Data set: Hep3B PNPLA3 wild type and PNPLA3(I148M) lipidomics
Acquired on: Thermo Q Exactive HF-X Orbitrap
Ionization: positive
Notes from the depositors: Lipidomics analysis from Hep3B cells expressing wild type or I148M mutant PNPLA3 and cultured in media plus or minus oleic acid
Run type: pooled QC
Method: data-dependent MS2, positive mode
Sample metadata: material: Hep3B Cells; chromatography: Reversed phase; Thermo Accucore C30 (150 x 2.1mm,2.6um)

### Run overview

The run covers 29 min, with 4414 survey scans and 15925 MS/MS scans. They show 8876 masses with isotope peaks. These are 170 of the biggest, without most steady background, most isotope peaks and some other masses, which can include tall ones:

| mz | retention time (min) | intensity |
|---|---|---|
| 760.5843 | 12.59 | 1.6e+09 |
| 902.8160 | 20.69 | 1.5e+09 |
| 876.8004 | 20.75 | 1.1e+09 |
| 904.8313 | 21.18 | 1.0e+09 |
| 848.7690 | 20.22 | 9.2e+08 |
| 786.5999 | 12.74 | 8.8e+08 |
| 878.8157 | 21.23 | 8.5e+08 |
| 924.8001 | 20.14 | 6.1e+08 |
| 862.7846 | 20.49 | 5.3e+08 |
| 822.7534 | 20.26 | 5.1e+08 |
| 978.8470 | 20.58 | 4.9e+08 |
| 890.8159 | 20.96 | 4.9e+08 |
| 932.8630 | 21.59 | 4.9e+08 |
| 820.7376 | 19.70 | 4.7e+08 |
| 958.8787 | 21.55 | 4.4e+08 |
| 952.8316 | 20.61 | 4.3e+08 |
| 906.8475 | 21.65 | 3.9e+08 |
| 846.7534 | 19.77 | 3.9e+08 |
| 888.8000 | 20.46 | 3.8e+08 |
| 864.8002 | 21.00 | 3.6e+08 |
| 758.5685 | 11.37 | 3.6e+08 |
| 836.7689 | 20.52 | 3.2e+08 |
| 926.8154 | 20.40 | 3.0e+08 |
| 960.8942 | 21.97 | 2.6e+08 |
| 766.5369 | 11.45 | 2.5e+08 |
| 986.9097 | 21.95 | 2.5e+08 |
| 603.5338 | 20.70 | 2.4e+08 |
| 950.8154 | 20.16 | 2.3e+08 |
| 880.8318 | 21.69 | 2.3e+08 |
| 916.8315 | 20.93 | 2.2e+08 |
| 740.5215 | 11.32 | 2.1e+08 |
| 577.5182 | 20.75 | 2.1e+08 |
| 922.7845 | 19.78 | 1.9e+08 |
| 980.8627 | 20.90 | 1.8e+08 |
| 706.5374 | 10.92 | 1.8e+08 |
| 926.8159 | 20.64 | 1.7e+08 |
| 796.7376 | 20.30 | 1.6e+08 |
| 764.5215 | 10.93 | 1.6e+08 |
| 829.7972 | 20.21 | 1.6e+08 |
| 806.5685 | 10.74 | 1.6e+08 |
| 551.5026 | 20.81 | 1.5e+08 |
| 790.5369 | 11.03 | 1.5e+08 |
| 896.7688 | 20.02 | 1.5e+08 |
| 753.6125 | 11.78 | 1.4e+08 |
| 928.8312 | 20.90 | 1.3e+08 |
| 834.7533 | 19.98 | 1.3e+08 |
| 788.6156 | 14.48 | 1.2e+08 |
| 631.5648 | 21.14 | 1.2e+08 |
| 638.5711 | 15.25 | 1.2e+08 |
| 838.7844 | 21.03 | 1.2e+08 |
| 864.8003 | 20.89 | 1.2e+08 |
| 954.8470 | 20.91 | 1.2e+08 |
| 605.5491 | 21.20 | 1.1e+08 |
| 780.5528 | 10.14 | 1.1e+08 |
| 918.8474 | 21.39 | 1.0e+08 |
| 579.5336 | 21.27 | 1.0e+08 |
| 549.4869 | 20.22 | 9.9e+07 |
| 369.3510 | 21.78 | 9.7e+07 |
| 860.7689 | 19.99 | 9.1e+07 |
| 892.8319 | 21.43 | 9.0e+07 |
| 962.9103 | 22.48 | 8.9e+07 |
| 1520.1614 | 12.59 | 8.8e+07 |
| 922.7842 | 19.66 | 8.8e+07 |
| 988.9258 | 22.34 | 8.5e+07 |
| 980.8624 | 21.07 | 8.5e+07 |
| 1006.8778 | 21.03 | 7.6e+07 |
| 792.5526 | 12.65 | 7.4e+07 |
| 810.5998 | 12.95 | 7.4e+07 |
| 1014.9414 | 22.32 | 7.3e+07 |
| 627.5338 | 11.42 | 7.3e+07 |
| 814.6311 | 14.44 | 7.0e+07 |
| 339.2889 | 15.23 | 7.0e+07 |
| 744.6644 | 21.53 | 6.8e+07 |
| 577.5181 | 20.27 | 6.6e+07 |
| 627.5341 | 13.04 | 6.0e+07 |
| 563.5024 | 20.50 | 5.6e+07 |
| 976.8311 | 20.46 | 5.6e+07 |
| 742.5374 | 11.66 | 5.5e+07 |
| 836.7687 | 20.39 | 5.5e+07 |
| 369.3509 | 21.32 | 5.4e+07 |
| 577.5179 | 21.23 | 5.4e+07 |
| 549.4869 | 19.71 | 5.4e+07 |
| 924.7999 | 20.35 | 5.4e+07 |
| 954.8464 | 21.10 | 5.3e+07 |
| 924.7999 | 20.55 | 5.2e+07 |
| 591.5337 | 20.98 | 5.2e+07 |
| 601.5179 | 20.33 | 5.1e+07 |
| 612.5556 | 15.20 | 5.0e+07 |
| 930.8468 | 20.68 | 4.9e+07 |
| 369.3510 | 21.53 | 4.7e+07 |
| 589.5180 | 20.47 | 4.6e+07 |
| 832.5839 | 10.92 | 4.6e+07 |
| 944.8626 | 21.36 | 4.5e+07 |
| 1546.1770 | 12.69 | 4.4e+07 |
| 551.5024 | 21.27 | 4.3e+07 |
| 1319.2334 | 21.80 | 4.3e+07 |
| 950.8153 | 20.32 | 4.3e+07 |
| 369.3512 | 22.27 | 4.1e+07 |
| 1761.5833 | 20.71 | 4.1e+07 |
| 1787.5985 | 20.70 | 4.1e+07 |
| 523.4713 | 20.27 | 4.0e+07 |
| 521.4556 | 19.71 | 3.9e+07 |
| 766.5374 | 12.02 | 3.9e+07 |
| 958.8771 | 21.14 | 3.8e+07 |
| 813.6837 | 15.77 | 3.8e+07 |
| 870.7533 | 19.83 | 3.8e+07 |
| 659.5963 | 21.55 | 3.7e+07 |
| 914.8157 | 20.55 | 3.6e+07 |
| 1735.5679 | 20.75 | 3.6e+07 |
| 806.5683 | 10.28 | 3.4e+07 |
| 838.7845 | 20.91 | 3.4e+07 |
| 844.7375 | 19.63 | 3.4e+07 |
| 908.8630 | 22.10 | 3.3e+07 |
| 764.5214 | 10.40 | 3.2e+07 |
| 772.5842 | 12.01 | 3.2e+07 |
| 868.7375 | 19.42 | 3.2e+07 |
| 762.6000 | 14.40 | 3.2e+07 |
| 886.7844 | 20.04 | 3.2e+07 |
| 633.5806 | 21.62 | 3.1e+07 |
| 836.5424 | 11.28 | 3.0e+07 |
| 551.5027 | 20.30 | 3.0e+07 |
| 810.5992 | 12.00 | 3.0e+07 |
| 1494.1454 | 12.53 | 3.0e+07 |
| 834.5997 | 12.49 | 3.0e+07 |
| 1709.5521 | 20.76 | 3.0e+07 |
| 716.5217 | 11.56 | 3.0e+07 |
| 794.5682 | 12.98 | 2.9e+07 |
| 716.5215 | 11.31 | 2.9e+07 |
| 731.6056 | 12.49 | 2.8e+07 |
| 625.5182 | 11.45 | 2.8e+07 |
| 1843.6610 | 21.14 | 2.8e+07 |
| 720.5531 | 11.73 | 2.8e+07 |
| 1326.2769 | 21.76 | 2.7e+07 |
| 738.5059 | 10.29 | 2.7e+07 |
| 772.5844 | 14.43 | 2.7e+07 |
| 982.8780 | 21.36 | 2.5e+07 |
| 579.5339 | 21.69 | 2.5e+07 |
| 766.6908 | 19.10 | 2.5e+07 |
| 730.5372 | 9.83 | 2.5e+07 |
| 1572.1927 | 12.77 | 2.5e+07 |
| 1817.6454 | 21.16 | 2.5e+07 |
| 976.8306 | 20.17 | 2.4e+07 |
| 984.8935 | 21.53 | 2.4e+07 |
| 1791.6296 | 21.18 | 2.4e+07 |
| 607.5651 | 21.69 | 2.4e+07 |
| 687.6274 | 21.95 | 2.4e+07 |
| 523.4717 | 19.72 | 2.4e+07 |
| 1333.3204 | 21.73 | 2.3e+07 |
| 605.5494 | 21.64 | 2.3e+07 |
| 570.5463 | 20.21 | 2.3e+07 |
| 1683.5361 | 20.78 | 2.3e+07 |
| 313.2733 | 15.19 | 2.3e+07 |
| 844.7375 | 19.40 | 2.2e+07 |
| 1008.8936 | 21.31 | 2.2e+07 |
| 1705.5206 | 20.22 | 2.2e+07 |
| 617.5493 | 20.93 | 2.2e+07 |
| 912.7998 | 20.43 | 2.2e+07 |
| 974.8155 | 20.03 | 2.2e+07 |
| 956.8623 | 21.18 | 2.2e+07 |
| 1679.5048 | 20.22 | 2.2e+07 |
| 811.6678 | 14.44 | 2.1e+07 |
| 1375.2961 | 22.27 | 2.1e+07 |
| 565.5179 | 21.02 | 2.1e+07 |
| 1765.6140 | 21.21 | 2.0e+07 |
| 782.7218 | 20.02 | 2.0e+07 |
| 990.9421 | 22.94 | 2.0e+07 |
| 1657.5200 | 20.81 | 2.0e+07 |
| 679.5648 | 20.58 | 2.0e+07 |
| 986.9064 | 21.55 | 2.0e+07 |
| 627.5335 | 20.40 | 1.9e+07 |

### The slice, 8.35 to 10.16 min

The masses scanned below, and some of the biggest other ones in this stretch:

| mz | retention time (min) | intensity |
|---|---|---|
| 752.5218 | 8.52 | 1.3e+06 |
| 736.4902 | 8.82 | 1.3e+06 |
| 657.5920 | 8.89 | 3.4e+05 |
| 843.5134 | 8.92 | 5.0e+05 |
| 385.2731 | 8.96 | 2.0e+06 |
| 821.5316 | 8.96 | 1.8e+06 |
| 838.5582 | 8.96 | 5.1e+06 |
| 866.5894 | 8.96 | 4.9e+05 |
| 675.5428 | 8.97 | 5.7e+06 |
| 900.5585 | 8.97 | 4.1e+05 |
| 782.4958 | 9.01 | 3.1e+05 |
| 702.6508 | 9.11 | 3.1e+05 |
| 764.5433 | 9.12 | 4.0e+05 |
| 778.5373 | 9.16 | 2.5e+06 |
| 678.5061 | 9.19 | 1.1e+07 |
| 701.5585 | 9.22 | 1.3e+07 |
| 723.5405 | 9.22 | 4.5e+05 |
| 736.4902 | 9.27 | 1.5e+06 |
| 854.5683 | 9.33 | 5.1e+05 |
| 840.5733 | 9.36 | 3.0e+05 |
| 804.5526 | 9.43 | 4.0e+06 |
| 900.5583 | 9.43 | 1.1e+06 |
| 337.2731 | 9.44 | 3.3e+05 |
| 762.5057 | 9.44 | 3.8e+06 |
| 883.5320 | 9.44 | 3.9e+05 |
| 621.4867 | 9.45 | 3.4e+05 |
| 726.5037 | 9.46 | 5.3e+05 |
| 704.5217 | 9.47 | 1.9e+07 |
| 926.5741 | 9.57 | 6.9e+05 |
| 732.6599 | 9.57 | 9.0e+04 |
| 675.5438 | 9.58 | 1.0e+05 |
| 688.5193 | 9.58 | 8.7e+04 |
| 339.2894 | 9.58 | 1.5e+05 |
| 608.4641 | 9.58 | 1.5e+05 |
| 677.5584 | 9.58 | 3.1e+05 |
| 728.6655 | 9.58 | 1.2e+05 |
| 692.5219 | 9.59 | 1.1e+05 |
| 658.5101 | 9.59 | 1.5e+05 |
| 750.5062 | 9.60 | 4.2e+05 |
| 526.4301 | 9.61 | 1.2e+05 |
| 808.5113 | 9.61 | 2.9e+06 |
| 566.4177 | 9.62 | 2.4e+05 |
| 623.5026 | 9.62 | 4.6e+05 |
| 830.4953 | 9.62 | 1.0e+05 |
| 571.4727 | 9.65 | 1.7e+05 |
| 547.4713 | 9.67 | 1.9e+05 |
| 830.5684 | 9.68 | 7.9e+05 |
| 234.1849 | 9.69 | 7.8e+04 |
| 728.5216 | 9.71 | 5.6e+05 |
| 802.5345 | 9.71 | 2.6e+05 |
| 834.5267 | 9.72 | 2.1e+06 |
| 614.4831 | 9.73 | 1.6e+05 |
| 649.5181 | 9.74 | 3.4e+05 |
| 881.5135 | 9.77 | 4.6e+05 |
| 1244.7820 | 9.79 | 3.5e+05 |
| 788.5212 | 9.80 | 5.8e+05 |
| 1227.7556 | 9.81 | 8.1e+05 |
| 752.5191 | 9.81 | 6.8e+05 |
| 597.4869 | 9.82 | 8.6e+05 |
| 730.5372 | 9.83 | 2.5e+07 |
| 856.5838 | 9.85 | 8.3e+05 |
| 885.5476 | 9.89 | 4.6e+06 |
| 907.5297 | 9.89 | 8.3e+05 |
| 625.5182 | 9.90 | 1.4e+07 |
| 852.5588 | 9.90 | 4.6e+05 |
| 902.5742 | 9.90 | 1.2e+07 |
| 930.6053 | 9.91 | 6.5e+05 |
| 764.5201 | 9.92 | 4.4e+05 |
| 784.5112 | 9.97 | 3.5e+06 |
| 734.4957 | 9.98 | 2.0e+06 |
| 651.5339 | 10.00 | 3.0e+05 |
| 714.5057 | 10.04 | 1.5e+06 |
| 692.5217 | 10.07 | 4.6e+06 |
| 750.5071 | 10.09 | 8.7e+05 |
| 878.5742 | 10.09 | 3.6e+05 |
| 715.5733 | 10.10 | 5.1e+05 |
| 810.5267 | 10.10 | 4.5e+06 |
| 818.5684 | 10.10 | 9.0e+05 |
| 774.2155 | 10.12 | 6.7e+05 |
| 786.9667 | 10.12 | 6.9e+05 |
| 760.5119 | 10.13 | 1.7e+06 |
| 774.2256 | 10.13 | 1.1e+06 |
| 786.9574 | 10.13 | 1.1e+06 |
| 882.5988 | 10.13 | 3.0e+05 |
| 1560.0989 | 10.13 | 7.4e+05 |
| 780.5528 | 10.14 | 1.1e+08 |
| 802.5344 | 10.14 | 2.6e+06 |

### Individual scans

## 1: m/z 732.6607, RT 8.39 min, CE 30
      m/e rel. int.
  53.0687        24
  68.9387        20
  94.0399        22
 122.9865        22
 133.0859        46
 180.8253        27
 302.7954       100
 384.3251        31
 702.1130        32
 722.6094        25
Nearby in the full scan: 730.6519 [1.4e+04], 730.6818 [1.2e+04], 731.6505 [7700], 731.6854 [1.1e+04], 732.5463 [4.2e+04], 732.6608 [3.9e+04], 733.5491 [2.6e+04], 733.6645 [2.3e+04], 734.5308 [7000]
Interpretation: Unassigned. The spectrum may be mixed.

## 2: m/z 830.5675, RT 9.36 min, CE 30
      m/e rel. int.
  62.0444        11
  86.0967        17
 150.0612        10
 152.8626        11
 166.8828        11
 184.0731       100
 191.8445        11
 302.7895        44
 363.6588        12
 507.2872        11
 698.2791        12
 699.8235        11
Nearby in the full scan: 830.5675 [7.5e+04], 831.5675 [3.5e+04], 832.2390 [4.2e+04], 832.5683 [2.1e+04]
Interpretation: PC 40:8, C48H80NO8P, [M+H]+; phosphatidylcholine by its class-specific fragments.
Assigned peaks:
- 86.0967 C5H12N+
- 184.0731 C5H15NO4P+
- 507.2872 C28H44O6P+

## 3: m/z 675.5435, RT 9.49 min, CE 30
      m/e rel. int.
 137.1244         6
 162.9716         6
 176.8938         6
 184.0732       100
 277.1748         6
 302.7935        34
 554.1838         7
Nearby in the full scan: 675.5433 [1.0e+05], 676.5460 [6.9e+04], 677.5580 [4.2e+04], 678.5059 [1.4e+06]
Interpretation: SM 32:1;O2, C37H75N2O6P, [M+H]+; sphingomyelin by its class-specific fragments.
Assigned peaks:
- 184.0732 C5H15NO4P+

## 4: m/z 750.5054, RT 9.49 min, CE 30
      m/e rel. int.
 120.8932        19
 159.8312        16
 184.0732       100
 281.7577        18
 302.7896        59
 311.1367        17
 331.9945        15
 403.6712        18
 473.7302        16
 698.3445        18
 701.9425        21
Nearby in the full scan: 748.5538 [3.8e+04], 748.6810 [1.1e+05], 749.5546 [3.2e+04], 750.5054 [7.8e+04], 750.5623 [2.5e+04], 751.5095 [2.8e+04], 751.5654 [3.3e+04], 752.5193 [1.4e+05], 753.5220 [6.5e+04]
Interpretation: Probably PC 34:6, C42H72NO8P, as [M+H]+. Much of the strong signal is not assigned to this ion.

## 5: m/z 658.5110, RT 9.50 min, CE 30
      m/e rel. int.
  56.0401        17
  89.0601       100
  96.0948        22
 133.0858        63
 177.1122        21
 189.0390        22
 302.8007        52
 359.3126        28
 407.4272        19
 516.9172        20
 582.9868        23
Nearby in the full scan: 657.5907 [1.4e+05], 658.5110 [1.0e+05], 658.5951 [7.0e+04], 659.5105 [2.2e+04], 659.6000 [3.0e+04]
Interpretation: Not annotated.

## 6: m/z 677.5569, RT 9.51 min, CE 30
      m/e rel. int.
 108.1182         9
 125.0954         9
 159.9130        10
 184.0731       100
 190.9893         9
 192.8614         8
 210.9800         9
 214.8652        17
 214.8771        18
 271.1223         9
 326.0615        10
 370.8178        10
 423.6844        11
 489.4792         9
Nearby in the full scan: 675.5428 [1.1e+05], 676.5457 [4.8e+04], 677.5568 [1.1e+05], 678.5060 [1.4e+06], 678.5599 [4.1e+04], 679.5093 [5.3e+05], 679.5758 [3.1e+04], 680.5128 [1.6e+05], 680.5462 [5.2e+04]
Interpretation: sphingomyelin; SM 32:0;O2; C37H77N2O6P; [M+H]+. Sum composition; the individual chains are not resolved.
Assigned peaks:
- 184.0731 C5H15NO4P+

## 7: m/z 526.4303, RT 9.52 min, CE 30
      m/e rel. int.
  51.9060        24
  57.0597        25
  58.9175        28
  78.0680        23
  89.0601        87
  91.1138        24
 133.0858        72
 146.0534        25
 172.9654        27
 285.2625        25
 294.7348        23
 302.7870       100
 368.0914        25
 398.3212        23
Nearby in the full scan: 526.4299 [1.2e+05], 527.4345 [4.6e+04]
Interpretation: No confident match or formula.

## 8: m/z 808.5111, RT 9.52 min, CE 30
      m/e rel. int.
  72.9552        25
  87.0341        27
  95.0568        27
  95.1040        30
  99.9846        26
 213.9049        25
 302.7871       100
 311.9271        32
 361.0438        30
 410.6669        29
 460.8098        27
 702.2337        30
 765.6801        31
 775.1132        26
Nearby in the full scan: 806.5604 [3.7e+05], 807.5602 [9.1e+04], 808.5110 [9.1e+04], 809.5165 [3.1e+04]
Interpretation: Best ion formula, uncertain: C44H75NO10P+. A better scan would help confirm this. Much of the strong signal is not assigned to this ion.

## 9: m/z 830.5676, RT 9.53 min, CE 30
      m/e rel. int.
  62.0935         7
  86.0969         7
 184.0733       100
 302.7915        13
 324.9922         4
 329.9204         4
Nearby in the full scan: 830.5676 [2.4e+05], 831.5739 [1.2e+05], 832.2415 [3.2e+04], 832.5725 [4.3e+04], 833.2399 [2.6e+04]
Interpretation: Level 3: PC 40:8 | C48H80NO8P | [M+H]+.
Assigned peaks:
- 86.0969 C5H12N+
- 184.0733 C5H15NO4P+

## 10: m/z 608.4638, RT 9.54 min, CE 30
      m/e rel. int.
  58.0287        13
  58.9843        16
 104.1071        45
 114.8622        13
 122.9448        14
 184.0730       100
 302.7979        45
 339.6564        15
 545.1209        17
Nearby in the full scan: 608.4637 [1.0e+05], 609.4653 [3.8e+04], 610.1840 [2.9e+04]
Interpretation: Fragments are those of a lysophosphatidylcholine. Mass fits LPC 24:0, C32H66NO7P, as [M+H]+. The spectrum gives chain length, not branching or attachment site.
Assigned peaks:
- 58.0287 C2H4NO+
- 104.1071 C5H14NO+
- 184.0730 C5H15NO4P+

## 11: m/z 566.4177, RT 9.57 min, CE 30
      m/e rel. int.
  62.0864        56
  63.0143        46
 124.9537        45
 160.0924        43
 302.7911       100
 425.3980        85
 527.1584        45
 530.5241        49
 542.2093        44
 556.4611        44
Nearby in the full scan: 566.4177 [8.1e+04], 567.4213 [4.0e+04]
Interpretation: LPE 24:0, C29H60NO7P, [M+H]+; lysophosphatidylethanolamine by its class-specific fragments.

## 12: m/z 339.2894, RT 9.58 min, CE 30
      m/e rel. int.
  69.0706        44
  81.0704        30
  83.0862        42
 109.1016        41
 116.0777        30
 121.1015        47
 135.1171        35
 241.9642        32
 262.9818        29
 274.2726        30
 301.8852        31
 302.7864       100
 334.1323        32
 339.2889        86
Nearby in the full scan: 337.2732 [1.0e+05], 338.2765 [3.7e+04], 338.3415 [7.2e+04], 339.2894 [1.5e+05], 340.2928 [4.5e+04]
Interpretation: Ion formula C21H39O3+; adduct and structure open. A better scan would help confirm this.

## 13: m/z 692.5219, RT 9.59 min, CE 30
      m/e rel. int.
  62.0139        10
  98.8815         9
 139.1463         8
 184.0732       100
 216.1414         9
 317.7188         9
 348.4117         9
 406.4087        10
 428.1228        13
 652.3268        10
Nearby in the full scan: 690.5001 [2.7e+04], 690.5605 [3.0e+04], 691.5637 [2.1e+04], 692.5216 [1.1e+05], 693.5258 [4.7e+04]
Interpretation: [M+H]+ of PC 29:0, C37H74NO8P (rule-based lipid annotation).
Assigned peaks:
- 184.0732 C5H15NO4P+

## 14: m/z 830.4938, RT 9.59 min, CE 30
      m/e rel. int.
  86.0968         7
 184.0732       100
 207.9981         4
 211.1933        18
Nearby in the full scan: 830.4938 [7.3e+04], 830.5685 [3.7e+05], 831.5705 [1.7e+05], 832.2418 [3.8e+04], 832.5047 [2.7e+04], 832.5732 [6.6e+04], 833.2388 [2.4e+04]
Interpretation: Best ion formula, uncertain: C44H74NNaO10P+. Another ion of the same compound would help confirm this. The spectrum may be mixed.
Assigned peaks:
- 86.0968 C5H12N+
- 207.9981 C3H8NNaO6P+

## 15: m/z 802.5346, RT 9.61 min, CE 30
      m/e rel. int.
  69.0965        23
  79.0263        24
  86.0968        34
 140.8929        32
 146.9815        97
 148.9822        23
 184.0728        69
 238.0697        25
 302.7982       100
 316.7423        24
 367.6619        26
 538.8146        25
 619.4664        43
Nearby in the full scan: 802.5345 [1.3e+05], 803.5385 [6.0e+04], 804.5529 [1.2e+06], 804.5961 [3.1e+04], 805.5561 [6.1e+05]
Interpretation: Ion formula C44H78NNaO8P+; adduct and structure open. Likely class: Glycerophospholipids. Another ion of the same compound would help confirm this.
Assigned peaks:
- 86.0968 C5H12N+
- 146.9815 C2H5NaO4P+
- 238.0697 C9H13NNaO5+

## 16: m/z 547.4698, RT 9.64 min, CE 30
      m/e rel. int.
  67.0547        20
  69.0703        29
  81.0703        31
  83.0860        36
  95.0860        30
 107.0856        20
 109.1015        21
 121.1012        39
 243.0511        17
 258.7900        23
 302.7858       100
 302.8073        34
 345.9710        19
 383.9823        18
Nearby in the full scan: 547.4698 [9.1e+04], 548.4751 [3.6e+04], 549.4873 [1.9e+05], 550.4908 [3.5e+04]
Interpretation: Best ion formula, uncertain: C35H63O4+. A better scan would help confirm this.
Assigned peaks:
- 67.0547 C5H7+
- 69.0703 C5H9+
- 81.0703 C6H9+
- 83.0860 C6H11+
- 95.0860 C7H11+
- 107.0856 C8H11+
- 109.1015 C8H13+
- 121.1012 C9H13+

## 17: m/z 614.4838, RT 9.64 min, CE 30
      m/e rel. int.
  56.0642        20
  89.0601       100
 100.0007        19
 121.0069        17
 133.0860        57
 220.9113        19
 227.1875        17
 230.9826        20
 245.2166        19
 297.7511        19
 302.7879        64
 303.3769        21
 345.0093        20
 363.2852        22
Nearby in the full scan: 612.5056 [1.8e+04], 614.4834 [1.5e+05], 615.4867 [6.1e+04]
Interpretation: Not annotated.

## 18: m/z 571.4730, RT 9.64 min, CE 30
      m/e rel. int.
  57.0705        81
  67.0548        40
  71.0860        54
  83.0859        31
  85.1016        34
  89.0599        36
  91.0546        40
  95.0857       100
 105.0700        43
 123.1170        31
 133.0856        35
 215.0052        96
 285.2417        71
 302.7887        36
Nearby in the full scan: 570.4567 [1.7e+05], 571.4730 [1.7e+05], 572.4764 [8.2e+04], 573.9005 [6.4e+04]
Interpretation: Unassigned.

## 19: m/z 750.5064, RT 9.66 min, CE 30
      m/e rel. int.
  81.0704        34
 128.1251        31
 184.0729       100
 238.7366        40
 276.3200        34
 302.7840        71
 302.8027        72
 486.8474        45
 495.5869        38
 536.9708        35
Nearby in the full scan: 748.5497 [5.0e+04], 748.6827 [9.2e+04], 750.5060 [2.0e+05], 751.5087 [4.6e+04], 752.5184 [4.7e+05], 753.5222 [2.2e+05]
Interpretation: A weak lead: PC 34:5;O, C42H74NO9P, [M+H-H2O]+. Much of the strong signal is not assigned to this ion.

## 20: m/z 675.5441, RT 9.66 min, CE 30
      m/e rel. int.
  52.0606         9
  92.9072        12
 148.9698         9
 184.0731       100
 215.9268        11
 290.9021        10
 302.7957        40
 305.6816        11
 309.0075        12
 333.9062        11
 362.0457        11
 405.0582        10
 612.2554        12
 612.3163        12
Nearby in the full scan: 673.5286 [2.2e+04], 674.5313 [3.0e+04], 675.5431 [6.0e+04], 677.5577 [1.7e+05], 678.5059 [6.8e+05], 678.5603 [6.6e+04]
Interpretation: [M+H]+ of SM 32:1;O2, C37H75N2O6P (rule-based lipid annotation).
Assigned peaks:
- 184.0731 C5H15NO4P+

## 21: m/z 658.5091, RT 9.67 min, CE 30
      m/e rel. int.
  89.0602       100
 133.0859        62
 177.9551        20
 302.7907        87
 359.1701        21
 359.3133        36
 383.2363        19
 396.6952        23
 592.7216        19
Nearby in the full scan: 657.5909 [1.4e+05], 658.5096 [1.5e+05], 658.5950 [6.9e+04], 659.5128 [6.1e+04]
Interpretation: Best ion formula, uncertain: C33H72NO11+.

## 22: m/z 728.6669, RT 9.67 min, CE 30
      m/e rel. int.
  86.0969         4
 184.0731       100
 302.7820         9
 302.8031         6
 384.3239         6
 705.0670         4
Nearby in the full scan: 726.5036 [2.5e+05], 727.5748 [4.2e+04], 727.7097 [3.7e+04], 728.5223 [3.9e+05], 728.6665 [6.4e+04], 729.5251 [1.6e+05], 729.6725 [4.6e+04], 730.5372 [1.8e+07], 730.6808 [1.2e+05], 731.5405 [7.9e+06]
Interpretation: Formula candidates: C44H91NO4P+ 0.39. The spectrum may be mixed.

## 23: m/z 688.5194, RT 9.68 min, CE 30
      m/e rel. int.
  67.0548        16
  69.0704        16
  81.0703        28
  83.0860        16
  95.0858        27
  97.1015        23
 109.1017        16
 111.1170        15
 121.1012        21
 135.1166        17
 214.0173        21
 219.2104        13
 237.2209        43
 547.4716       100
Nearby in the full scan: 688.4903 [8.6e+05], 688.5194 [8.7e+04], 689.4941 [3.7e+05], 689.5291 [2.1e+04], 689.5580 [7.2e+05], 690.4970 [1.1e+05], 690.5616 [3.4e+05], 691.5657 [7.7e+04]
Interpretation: No annotation. The spectrum may be mixed.

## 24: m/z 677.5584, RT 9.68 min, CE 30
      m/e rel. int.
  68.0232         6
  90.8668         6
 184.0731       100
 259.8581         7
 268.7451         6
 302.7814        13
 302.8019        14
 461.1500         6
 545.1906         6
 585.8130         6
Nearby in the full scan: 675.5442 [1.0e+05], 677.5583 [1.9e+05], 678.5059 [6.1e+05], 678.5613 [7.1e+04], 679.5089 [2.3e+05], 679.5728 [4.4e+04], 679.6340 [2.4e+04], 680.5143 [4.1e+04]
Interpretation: SM 32:0;O2, C37H77N2O6P, [M+H]+; sphingomyelin by its class-specific fragments.
Assigned peaks:
- 184.0731 C5H15NO4P+

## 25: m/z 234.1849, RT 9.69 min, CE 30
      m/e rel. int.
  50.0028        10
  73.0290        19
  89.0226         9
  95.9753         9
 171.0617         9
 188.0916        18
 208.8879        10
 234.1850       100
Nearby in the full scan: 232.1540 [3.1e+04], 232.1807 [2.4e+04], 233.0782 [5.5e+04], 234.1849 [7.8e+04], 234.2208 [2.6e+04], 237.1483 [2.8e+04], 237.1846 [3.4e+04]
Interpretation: Best ion formula, uncertain: C15H24NO+.

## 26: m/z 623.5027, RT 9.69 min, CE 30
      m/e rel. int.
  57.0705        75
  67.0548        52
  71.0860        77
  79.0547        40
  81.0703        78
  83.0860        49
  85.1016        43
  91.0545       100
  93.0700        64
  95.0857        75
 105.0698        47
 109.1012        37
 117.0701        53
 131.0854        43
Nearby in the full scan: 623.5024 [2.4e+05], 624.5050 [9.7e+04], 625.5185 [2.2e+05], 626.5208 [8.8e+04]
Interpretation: Ion formula C41H67O4+; adduct and structure open. Likely class: Glycerolipids.
Assigned peaks:
- 57.0705 C4H9+
- 67.0548 C5H7+
- 71.0860 C5H11+
- 79.0547 C6H7+
- 81.0703 C6H9+
- 83.0860 C6H11+
- 85.1016 C6H13+
- 91.0545 C7H7+
- 93.0700 C7H9+
- 95.0857 C7H11+
- 105.0698 C8H9+
- 109.1012 C8H13+
- 117.0701 C9H9+
- 131.0854 C10H11+

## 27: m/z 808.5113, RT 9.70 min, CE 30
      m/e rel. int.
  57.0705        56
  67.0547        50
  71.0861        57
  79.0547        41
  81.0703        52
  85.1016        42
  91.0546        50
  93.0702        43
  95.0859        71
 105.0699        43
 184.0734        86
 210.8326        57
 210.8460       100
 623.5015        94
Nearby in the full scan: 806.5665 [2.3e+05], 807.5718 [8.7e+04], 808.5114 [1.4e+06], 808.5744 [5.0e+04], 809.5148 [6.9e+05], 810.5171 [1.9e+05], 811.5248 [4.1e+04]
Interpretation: phosphatidylserine; PS 38:6; C44H74NO10P; [M+H]+. Only the total of carbons and double bonds is known.
Assigned peaks:
- 57.0705 C4H9+
- 67.0547 C5H7+
- 71.0861 C5H11+
- 79.0547 C6H7+
- 81.0703 C6H9+
- 85.1016 C6H13+
- 91.0546 C7H7+
- 93.0702 C7H9+
- 95.0859 C7H11+
- 105.0699 C8H9+

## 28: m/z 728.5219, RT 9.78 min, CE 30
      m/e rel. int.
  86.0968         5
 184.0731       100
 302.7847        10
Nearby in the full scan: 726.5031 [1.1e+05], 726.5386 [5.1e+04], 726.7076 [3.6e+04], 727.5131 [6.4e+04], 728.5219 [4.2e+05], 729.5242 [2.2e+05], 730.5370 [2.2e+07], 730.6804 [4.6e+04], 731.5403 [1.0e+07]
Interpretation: [M+H]+ of PC 32:3, C40H74NO8P (rule-based lipid annotation). Only the total of carbons and double bonds is known.
Assigned peaks:
- 86.0968 C5H12N+
- 184.0731 C5H15NO4P+

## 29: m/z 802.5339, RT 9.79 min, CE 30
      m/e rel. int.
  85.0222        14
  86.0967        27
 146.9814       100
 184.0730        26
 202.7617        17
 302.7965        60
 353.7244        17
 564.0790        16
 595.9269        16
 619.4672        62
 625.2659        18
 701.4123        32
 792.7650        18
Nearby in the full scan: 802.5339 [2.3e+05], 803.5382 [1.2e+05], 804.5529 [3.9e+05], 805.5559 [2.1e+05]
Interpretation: Lipid PC 36:5 (C44H78NO8P, [M+Na]+); chains and positions are not fixed. Another ion of the same compound would help confirm this.
Assigned peaks:
- 86.0967 C5H12N+
- 146.9814 C2H5NaO4P+
- 619.4672 C32H69NaO7P+ (C12H9NO lost)

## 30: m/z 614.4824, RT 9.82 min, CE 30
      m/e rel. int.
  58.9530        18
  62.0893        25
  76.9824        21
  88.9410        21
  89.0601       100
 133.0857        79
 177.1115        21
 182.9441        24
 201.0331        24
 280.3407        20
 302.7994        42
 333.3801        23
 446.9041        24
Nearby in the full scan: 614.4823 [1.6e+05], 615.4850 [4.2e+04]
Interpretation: Best ion formula, uncertain: C31H68NO10+.

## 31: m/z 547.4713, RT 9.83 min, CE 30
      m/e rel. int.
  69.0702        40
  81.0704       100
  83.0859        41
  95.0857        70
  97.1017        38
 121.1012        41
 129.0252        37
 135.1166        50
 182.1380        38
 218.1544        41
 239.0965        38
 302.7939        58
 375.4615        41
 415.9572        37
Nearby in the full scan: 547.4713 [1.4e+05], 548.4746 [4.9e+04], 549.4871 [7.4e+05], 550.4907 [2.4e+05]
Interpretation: Best ion formula, uncertain: C35H63O4+.
Assigned peaks:
- 69.0702 C5H9+
- 81.0704 C6H9+
- 83.0859 C6H11+
- 95.0857 C7H11+
- 97.1017 C7H13+
- 121.1012 C9H13+
- 135.1166 C10H15+

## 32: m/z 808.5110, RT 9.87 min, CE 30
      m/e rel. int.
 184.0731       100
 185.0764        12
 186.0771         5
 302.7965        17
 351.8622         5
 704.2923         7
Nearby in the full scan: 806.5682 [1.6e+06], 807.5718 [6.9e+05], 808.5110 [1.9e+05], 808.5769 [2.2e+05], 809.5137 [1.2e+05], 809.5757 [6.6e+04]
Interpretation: A weak lead: PS 38:6, C44H74NO10P, [M+H]+. A better scan would help confirm this. The spectrum may be mixed.
Assigned peaks:
- 184.0731 C5H15NO4P+

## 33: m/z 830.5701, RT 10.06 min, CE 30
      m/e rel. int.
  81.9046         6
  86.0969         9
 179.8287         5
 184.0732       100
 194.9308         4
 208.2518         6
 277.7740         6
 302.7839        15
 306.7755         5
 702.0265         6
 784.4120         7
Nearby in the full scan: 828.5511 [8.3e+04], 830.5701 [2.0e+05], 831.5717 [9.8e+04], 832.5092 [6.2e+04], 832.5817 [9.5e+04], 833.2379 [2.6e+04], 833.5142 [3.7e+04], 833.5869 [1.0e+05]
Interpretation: [M+H]+ of PC 40:8, C48H80NO8P (rule-based lipid annotation).
Assigned peaks:
- 86.0969 C5H12N+
- 184.0732 C5H15NO4P+

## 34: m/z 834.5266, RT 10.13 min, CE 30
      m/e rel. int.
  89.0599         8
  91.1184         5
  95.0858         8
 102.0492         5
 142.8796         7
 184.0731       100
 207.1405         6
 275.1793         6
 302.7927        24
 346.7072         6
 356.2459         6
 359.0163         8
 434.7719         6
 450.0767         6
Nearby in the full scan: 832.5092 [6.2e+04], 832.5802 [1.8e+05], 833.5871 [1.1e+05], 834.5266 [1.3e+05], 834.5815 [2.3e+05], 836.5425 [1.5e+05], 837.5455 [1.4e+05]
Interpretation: No confident match or formula. The spectrum may be mixed.

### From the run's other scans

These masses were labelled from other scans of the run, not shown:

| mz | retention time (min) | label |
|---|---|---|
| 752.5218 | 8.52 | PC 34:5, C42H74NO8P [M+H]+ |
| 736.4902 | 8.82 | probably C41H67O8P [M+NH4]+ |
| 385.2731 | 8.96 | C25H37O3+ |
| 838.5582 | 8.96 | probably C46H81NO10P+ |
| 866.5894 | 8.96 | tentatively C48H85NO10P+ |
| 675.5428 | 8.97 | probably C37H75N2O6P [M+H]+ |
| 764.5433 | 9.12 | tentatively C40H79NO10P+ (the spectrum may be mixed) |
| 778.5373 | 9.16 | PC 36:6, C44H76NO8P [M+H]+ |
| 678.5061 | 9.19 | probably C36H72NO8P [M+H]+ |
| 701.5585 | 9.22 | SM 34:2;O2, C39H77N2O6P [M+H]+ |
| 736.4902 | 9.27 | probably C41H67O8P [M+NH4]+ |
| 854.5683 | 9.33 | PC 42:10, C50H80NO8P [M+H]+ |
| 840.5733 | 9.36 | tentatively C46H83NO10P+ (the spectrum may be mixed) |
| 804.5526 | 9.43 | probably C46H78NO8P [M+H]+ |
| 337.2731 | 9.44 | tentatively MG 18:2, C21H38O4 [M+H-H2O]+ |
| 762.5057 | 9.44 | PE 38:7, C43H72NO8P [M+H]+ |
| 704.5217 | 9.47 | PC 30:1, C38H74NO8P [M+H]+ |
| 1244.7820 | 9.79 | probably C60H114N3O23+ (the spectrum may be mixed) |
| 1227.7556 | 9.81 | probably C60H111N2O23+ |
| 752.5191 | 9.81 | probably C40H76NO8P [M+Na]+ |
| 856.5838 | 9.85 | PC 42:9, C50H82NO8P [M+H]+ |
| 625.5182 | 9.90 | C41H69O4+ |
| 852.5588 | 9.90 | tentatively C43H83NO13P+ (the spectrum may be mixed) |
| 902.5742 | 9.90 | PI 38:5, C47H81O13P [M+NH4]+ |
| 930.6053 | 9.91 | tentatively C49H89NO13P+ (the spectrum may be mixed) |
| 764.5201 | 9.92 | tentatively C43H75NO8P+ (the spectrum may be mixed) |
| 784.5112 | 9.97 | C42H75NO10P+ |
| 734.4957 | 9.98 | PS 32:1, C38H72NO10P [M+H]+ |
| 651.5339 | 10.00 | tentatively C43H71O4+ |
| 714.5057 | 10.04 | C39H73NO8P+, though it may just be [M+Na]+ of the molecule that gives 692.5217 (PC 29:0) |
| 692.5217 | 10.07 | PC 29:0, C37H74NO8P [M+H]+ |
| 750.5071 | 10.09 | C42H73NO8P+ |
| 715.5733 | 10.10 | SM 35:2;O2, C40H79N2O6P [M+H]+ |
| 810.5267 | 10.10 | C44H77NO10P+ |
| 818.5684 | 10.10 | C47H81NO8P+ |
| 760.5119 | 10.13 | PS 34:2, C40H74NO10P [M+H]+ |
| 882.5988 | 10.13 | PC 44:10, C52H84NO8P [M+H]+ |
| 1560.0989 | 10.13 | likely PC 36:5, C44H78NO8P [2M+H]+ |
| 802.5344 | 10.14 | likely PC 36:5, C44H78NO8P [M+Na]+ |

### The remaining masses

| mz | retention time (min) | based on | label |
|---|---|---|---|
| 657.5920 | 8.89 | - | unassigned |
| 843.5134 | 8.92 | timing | probably [M+Na]+ of the molecule that gives 838.5582 (C46H77O10P) |
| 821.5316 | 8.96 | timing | probably [M+H]+ of the molecule that gives 838.5582 (C46H77O10P) |
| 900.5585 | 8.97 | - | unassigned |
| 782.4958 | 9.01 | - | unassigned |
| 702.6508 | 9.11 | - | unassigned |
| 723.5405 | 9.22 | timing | probably [M+Na]+ of the molecule that gives 701.5585 (SM 34:2;O2) |
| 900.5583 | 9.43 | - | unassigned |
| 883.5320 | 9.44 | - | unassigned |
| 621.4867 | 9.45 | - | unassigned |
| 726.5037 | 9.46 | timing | probably [M+Na]+ of the molecule that gives 704.5217 (PC 30:1) |
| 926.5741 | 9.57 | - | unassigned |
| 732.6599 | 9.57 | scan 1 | unassigned |
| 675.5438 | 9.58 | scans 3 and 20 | SM 32:1;O2, C37H75N2O6P [M+H]+ |
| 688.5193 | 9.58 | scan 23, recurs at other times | unassigned (perhaps background, or a peak's tail) |
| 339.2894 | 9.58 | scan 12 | probably C21H39O3+ |
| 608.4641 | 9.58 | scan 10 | LPC 24:0, C32H66NO7P [M+H]+ |
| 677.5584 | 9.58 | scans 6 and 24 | SM 32:0;O2, C37H77N2O6P [M+H]+ |
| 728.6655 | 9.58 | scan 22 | unassigned |
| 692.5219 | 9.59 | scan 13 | PC 29:0, C37H74NO8P [M+H]+ |
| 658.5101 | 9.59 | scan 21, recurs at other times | tentatively C33H72NO11+ (perhaps background, or a peak's tail) |
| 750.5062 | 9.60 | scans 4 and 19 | likely PC 34:6, C42H72NO8P [M+H]+ (the spectrum may be mixed) |
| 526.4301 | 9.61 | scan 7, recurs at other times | unassigned (perhaps background, or a peak's tail) |
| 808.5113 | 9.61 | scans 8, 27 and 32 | PS 38:6, C44H74NO10P [M+H]+ |
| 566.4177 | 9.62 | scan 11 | LPE 24:0, C29H60NO7P [M+H]+ |
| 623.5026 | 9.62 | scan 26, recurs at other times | C41H67O4+ (perhaps background, or a peak's tail) |
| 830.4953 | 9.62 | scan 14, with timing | probably [M+Na]+ of the molecule that gives 808.5113 (PS 38:6) |
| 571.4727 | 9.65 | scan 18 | unassigned |
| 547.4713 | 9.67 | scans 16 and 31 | tentatively C35H63O4+ |
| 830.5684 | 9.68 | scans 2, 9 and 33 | PC 40:8, C48H80NO8P [M+H]+ |
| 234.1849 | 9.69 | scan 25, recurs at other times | tentatively C15H24NO+ (perhaps background, or a peak's tail) |
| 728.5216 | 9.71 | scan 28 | PC 32:3, C40H74NO8P [M+H]+ |
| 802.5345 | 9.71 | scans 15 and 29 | likely PC 36:5, C44H78NO8P [M+Na]+ |
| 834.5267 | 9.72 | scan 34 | unassigned |
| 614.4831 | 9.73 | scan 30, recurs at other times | tentatively C31H68NO10+ (perhaps background, or a peak's tail) |
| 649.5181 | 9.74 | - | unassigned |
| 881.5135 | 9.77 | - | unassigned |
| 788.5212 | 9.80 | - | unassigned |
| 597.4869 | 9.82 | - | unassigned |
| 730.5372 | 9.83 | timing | probably [M+H]+ of the molecule that gives 752.5191 (C40H76NO8P) |
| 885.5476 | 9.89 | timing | probably [M+H]+ of the molecule that gives 902.5742 (PI 38:5) |
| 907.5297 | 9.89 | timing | probably [M+Na]+ of the molecule that gives 902.5742 (PI 38:5) |
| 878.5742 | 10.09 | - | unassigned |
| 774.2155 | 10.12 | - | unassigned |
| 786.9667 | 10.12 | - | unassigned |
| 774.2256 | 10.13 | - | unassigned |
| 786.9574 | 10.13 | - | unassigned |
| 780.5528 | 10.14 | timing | probably [M+H]+ of the molecule that gives 802.5344 (likely PC 36:5) |

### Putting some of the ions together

- At 8.96 min, 3 masses probably come from one molecule, C46H77O10P: 838.5582 [M+NH4]+, 821.5316 [M+H]+ and 843.5134 [M+Na]+.
- At 9.22 min, 2 masses probably come from one molecule, SM 34:2;O2 (C39H77N2O6P): 701.5585 [M+H]+ and 723.5405 [M+Na]+.
- At 9.47 min, 2 masses probably come from one molecule, PC 30:1 (C38H74NO8P): 704.5217 [M+H]+ and 726.5037 [M+Na]+.
- At 9.61 min, 2 masses probably come from one molecule, PS 38:6 (C44H74NO10P): 808.5113 [M+H]+ and 830.4953 [M+Na]+.
- At 9.81 min, 2 masses probably come from one molecule, C40H76NO8P: 752.5191 [M+Na]+ and 730.5372 [M+H]+.
- At 9.90 min, 3 masses probably come from one molecule, PI 38:5 (C47H81O13P): 902.5742 [M+NH4]+, 885.5476 [M+H]+ and 907.5297 [M+Na]+.
- At 10.14 min, 2 masses probably come from one molecule, likely PC 36:5 (C44H78NO8P): 802.5344 [M+Na]+ and 780.5528 [M+H]+.